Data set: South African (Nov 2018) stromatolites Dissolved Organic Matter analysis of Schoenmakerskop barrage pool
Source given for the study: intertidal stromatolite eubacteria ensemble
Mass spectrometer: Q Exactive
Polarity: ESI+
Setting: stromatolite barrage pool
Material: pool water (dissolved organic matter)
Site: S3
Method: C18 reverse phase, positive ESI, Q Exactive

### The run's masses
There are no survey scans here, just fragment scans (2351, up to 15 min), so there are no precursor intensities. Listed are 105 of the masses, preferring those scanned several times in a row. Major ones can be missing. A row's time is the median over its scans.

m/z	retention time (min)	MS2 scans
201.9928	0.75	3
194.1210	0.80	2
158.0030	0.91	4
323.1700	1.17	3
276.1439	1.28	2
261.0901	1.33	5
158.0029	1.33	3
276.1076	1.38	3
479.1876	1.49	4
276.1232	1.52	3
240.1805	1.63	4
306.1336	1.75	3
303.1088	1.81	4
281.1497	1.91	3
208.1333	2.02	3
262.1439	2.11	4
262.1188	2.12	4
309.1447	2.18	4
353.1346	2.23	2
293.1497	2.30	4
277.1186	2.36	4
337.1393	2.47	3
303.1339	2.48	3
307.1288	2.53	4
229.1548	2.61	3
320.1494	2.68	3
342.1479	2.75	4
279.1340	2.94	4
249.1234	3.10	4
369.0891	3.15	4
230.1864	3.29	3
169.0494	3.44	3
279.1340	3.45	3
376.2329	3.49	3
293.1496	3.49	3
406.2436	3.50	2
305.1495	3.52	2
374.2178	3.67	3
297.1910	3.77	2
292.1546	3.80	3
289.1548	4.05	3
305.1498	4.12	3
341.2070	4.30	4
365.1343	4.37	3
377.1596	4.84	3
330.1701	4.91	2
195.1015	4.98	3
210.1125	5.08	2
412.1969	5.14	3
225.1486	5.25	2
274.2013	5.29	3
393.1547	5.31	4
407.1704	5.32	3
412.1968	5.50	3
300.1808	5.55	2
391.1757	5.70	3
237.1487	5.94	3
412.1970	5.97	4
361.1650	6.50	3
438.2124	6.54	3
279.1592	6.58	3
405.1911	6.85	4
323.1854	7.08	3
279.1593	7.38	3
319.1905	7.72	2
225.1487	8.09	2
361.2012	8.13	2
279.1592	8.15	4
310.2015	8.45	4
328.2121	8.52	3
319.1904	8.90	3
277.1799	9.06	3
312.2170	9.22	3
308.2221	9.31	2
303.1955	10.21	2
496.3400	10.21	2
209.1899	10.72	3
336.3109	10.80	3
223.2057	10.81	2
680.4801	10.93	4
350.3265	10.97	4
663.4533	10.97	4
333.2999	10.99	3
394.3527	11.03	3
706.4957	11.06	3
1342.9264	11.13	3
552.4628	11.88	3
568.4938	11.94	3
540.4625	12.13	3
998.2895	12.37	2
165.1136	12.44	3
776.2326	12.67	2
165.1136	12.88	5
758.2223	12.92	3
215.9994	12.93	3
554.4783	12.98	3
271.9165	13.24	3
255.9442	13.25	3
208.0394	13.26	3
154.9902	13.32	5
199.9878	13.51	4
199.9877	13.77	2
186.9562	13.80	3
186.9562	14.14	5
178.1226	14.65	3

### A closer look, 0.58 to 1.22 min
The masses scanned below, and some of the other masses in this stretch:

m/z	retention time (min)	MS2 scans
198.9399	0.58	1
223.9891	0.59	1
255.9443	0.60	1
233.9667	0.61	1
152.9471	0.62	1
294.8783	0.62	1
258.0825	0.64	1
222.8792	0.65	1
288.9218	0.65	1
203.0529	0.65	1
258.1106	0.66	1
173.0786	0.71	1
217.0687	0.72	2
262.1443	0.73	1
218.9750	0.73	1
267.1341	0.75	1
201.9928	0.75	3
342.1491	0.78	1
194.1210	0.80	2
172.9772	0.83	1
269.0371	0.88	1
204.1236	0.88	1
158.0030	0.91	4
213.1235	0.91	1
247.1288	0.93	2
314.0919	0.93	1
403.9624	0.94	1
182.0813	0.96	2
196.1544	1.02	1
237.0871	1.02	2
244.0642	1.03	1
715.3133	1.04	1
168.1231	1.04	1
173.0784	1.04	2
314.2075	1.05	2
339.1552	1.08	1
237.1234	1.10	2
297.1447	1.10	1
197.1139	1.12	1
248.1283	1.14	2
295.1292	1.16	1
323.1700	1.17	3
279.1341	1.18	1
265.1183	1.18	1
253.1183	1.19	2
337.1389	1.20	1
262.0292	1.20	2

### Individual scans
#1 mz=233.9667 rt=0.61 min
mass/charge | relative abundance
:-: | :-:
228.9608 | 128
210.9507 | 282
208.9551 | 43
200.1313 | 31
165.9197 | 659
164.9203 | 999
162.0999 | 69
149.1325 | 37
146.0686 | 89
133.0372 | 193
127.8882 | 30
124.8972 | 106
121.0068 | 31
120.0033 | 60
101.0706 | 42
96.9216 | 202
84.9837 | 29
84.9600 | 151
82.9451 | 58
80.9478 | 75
Likely inorganic or metal-containing ion. Confidence 0.65.

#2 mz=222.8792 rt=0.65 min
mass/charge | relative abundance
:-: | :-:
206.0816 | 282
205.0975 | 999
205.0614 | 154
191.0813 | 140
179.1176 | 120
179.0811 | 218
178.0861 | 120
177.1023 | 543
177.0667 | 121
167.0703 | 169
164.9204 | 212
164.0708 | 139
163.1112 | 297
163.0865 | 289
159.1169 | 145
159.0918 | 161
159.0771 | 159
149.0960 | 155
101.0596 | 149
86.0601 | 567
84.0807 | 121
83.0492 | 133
Unassigned.

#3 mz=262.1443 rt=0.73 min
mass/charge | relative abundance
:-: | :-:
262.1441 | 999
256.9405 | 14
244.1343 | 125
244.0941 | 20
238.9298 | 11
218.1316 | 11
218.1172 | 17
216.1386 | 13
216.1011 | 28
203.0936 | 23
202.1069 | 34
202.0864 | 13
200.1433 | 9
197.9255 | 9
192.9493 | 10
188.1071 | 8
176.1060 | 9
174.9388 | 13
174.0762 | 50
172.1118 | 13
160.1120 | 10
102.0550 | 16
Neutral losses: H2O to 244.1343, CH2O2 to 216.1386, C2H6O to 216.1011. By mass alone: 172.1118 C12H14N+, 160.1120 C11H14N+, 102.0550 C4H8NO2+.

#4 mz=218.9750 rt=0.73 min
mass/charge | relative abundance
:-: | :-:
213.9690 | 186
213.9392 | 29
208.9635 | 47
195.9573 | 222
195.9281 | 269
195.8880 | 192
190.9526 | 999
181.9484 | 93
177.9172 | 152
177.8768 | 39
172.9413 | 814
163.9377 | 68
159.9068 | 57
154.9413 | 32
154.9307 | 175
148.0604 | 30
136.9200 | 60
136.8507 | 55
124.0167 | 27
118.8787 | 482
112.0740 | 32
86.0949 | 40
Likely inorganic or metal-containing ion. Confidence 0.80.

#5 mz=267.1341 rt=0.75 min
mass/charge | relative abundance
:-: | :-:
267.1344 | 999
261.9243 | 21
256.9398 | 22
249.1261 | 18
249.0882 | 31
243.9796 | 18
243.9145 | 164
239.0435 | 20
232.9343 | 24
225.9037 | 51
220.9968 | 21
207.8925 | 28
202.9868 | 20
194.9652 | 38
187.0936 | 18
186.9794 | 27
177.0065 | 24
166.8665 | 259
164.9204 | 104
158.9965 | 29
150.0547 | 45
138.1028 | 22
Tentative composition C13H19N2O4+. This spectrum alone may not be enough to confirm it.

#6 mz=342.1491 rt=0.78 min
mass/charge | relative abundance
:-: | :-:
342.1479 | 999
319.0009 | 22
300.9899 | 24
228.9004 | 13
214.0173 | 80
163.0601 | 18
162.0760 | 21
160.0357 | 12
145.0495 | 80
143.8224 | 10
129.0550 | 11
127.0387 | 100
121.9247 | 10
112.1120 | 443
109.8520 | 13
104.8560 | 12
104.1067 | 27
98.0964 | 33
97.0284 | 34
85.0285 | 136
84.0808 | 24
By mass alone: 145.0495 C6H9O4+, 127.0387 C6H7O3+, 112.1120 C7H14N+, 104.1067 C5H14NO+, 98.0964 C6H12N+, 97.0284 C5H5O2+, 85.0285 C4H5O2+, 84.0808 C5H10N+. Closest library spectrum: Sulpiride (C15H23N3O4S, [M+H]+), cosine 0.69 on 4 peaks; too weak to name it.

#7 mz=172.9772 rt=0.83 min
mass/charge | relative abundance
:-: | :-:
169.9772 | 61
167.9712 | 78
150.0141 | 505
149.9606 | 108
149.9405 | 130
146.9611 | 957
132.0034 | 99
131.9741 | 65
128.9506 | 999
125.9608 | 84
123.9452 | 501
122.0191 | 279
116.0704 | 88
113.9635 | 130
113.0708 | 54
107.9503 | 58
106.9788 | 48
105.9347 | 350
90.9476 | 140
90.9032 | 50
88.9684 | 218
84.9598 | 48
Likely inorganic or metal-containing ion. Confidence 0.80.

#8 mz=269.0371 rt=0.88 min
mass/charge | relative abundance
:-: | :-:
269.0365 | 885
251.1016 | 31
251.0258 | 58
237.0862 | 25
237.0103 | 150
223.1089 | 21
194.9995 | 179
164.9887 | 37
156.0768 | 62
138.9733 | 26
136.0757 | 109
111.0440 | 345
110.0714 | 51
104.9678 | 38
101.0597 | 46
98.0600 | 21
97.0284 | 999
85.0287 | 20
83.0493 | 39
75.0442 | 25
Neutral losses: CH4O to 237.0103. Candidate ion formulas, none certain: C16H10ClO2+, score 0.10.

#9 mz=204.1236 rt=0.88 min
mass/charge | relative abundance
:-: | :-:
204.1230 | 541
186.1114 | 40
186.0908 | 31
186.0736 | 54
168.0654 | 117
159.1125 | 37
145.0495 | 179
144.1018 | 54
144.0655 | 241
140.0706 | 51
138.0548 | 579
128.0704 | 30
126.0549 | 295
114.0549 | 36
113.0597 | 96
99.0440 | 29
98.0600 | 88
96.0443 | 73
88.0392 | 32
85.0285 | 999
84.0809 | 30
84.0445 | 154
Tentatively Acetylcarnitine, CC(=O)OC(CC(=O)O)C[N+](C)(C)C or a related isomer (C9H18NO4, [M]+). Confidence 0.55.
Peaks: 84.0445: C4H6NO+ | 85.0285: C4H5O2+ | 96.0443: C5H6NO+ | 98.0600: C5H8NO+ | 113.0597: C6H9O2+ (loss of C3H9NO2) | 126.0549: C6H8NO2+ | 138.0548: C7H8NO2+ | 140.0706: C7H10NO2+ | 144.0655: C6H10NO3+ (loss of C3H8O) | 144.1018: C7H14NO2+ (loss of C2H4O2) | 145.0495: C6H9O4+ (loss of C3H9N) | 186.1114: C9H16NO3+ (loss of H2O) | 204.1230: C9H18NO4+ precursor

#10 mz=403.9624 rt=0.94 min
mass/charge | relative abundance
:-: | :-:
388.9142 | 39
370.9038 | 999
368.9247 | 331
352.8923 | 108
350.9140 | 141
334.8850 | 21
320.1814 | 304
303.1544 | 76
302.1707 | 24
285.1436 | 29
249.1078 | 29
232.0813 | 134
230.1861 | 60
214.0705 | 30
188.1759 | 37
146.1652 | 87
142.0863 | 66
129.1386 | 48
Likely inorganic or metal-containing ion. A better scan would help confirm this. Confidence 0.78.

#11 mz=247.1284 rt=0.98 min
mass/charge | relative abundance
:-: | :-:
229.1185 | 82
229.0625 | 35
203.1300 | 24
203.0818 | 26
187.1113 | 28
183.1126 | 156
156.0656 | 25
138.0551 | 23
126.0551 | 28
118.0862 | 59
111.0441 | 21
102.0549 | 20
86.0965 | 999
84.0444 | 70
Ion C10H19N2O5+, likely [M+H]+ of C10H18N2O5; structure open. Confidence 0.97.
Peaks: 84.0444: C4H6NO+ | 86.0965: C5H12N+ | 118.0862: C5H12NO2+ | 183.1126: C9H15N2O2+ (loss of CH2O2 + H2O) | 229.1185: C10H17N2O4+ (loss of H2O)
Possible structures for C10H18N2O5 [M+H]+ (probability): 0.06 Leu-Asp, CC(C)CC(N)C(=O)NC(CC(=O)O)C(=O)O | 0.05 Ile-Asp, CCC(C)C(N)C(=O)NC(CC(=O)O)C(=O)O | 0.89 other

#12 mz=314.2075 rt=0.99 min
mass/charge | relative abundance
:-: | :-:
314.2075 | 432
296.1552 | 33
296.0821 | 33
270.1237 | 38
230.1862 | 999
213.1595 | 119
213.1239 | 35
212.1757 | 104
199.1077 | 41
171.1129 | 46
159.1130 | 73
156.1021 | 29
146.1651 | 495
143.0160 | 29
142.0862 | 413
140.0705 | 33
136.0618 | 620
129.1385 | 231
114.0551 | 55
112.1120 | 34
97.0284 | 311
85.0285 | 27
By mass alone: 159.1130 C7H15N2O2+, 146.1651 C7H20N3+, 142.0862 C7H12NO2+, 136.0618 C5H6N5+, 129.1385 C7H17N2+, 114.0551 C5H8NO2+, 97.0284 C5H5O2+. Commonly read as 136.0618 (protonated adenine), though other structures fit.

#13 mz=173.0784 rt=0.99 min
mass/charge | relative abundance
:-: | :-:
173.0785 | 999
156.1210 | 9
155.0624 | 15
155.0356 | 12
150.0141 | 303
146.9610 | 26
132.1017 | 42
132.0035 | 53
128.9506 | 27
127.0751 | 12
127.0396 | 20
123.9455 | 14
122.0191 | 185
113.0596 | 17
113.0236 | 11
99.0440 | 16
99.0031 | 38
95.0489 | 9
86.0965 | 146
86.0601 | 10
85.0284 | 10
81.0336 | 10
By mass alone: 99.0440 C5H7O2+.

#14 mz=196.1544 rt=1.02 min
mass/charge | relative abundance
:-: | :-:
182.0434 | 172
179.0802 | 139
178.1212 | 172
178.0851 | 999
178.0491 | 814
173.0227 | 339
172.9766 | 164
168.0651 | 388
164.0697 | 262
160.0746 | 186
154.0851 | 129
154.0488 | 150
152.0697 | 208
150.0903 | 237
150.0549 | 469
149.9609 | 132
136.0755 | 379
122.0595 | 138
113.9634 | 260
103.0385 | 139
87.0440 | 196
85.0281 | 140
Tentative composition C8H22NO4+. A better scan would help confirm this.

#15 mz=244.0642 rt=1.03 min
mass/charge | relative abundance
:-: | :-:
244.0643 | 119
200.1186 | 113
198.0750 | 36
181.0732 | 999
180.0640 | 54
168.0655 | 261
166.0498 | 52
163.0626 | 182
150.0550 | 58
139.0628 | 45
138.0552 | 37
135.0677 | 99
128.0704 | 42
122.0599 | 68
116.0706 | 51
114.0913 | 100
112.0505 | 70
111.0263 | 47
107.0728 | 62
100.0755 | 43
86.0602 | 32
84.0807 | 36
Candidate ion formulas, none certain: C10H14NO4S+, score 0.52. If right, neutral C10H13NO4S, [M+H]+. Under C10H14NO4S+: fragment formulas: 168.0655 C8H10NO3+, 166.0498 C8H8NO3+, 150.0550 C8H8NO2+, 128.0704 C6H10NO2+, 122.0599 C7H8NO+, 116.0706 C5H10NO2+, 114.0913 C6H12NO+, 111.0263 C6H7S+, 100.0755 C5H10NO+.

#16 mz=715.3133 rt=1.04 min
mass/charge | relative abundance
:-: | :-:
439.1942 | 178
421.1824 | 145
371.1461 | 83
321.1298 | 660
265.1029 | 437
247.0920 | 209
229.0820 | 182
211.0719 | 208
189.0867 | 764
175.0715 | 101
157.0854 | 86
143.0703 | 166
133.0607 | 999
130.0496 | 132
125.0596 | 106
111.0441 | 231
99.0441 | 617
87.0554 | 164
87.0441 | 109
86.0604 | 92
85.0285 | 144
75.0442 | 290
Candidate ion formulas, none certain: C29H51N2O18+, score 0.55. Under C29H51N2O18+: assigned ions: 421.1824 C17H29N2O10+, 321.1298 C12H21N2O8+, 265.1029 C9H17N2O7+, 247.0920 C9H15N2O6+, 229.0820 C9H13N2O5+, 211.0719 C9H11N2O4+, 189.0867 C7H13N2O4+, 175.0715 C6H11N2O4+, 157.0854 C8H13O3+, 143.0703 C7H11O3+, 133.0607 C4H9N2O3+, 130.0496 C5H8NO3+, 125.0596 C7H9O2+, 111.0441 C6H7O2+, 99.0441 C5H7O2+, 87.0554 C3H7N2O+, 87.0441 C4H7O2+, 86.0604 C4H8NO+, 85.0285 C4H5O2+, 75.0442 C3H7O2+.

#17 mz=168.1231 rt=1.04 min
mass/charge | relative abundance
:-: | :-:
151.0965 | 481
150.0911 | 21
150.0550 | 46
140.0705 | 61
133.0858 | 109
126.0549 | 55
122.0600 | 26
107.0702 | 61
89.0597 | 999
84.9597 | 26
Likely Triethylene glycol, OCCOCCOCCO (C6H14O4, [M+NH4]+). Confidence 0.81.
Peaks: 89.0597: C4H9O2+ (*CCOCCO) | 107.0702: C4H11O3+ (*OCCOCCO) | 151.0965: C6H15O4+ (loss of NH3)
Possible structures for C6H14O4 [M+NH4]+ (probability): 0.81 Triethylene glycol, OCCOCCOCCO | 0.19 other

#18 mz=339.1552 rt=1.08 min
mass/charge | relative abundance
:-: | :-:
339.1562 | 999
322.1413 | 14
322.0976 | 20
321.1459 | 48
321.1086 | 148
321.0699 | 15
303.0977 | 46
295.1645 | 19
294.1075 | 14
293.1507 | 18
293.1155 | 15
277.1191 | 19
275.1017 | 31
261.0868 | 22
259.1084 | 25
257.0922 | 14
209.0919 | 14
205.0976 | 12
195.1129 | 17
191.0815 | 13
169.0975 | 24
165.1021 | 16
Neutral losses: CO2 to 295.1645, CH2O2 to 293.1507. By mass alone: 169.0975 C8H13N2O2+, 165.1021 C9H13N2O+.

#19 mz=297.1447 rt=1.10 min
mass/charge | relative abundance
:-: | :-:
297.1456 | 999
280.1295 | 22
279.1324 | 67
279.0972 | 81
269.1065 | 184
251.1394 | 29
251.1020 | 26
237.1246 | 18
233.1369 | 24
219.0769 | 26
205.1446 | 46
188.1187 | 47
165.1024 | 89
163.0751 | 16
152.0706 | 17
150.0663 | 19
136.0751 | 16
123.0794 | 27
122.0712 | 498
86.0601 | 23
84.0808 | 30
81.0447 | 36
Tentative composition C15H17N6O+. Confidence 0.74.
Peaks: 81.0447: C4H5N2+ | 84.0808: C5H10N+ | 86.0601: C4H8NO+ | 122.0712: C6H8N3+ | 165.1024: C9H13N2O+ | 188.1187: C11H14N3+ | 297.1456: C15H17N6O+ precursor

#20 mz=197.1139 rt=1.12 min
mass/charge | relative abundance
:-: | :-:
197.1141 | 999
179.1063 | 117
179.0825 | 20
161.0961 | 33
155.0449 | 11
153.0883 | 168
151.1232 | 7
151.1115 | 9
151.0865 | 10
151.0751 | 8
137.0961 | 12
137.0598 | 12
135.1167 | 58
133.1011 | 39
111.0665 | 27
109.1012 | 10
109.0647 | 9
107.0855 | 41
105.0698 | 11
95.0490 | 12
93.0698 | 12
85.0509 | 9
Tentative composition C7H13N6O+. A better scan would help confirm this.

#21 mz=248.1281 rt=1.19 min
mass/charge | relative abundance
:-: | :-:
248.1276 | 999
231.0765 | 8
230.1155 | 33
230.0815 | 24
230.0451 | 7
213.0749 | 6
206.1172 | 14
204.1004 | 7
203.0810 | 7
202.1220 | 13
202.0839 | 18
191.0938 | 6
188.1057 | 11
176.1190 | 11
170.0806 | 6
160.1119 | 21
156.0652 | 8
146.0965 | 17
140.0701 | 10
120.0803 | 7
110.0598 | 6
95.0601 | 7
Tentative composition C14H18NO3+.

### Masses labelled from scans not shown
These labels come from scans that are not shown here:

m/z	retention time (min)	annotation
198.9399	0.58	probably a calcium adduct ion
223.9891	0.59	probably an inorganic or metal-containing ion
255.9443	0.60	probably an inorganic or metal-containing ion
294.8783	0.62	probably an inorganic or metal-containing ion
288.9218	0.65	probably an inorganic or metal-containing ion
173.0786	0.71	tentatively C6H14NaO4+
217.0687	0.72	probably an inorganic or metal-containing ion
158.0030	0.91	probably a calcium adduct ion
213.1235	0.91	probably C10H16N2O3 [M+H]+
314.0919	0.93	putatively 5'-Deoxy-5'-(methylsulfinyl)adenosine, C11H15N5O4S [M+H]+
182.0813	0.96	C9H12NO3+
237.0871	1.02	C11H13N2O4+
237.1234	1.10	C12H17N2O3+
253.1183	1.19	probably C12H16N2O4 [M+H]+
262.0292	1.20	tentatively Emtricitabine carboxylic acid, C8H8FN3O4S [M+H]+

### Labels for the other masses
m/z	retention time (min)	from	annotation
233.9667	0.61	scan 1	probably an inorganic or metal-containing ion
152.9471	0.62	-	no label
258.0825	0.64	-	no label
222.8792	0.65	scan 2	no label
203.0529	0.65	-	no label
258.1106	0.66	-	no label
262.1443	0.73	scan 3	no label
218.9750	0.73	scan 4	probably an inorganic or metal-containing ion
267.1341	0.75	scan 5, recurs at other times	tentatively C13H19N2O4+ (perhaps background, or a peak's tail)
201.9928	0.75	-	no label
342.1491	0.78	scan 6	no label
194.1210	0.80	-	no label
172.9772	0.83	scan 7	probably an inorganic or metal-containing ion
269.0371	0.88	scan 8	no label
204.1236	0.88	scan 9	tentatively Acetylcarnitine or an isomer, C9H18NO4 [M]+
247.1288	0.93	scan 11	probably C10H18N2O5 [M+H]+
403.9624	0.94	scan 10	probably an inorganic or metal-containing ion
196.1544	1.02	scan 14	tentatively C8H22NO4+
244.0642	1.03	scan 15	no label
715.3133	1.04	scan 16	no label
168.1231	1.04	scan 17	likely Triethylene glycol, C6H14O4 [M+NH4]+, usually a lab contaminant
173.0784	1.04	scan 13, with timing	probably [M+Na]+ of the molecule that gives 168.1231 (likely Triethylene glycol), usually a lab contaminant
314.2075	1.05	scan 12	no label
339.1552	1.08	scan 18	no label
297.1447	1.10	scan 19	tentatively C15H17N6O+
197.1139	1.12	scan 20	tentatively C7H13N6O+
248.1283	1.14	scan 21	tentatively C14H18NO3+
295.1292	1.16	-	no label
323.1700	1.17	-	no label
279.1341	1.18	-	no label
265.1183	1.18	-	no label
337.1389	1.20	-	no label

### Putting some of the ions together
- At 1.04 min, 2 masses probably come from one molecule, likely Triethylene glycol (C6H14O4), usually a lab contaminant: 168.1231 [M+NH4]+ and 173.0784 [M+Na]+.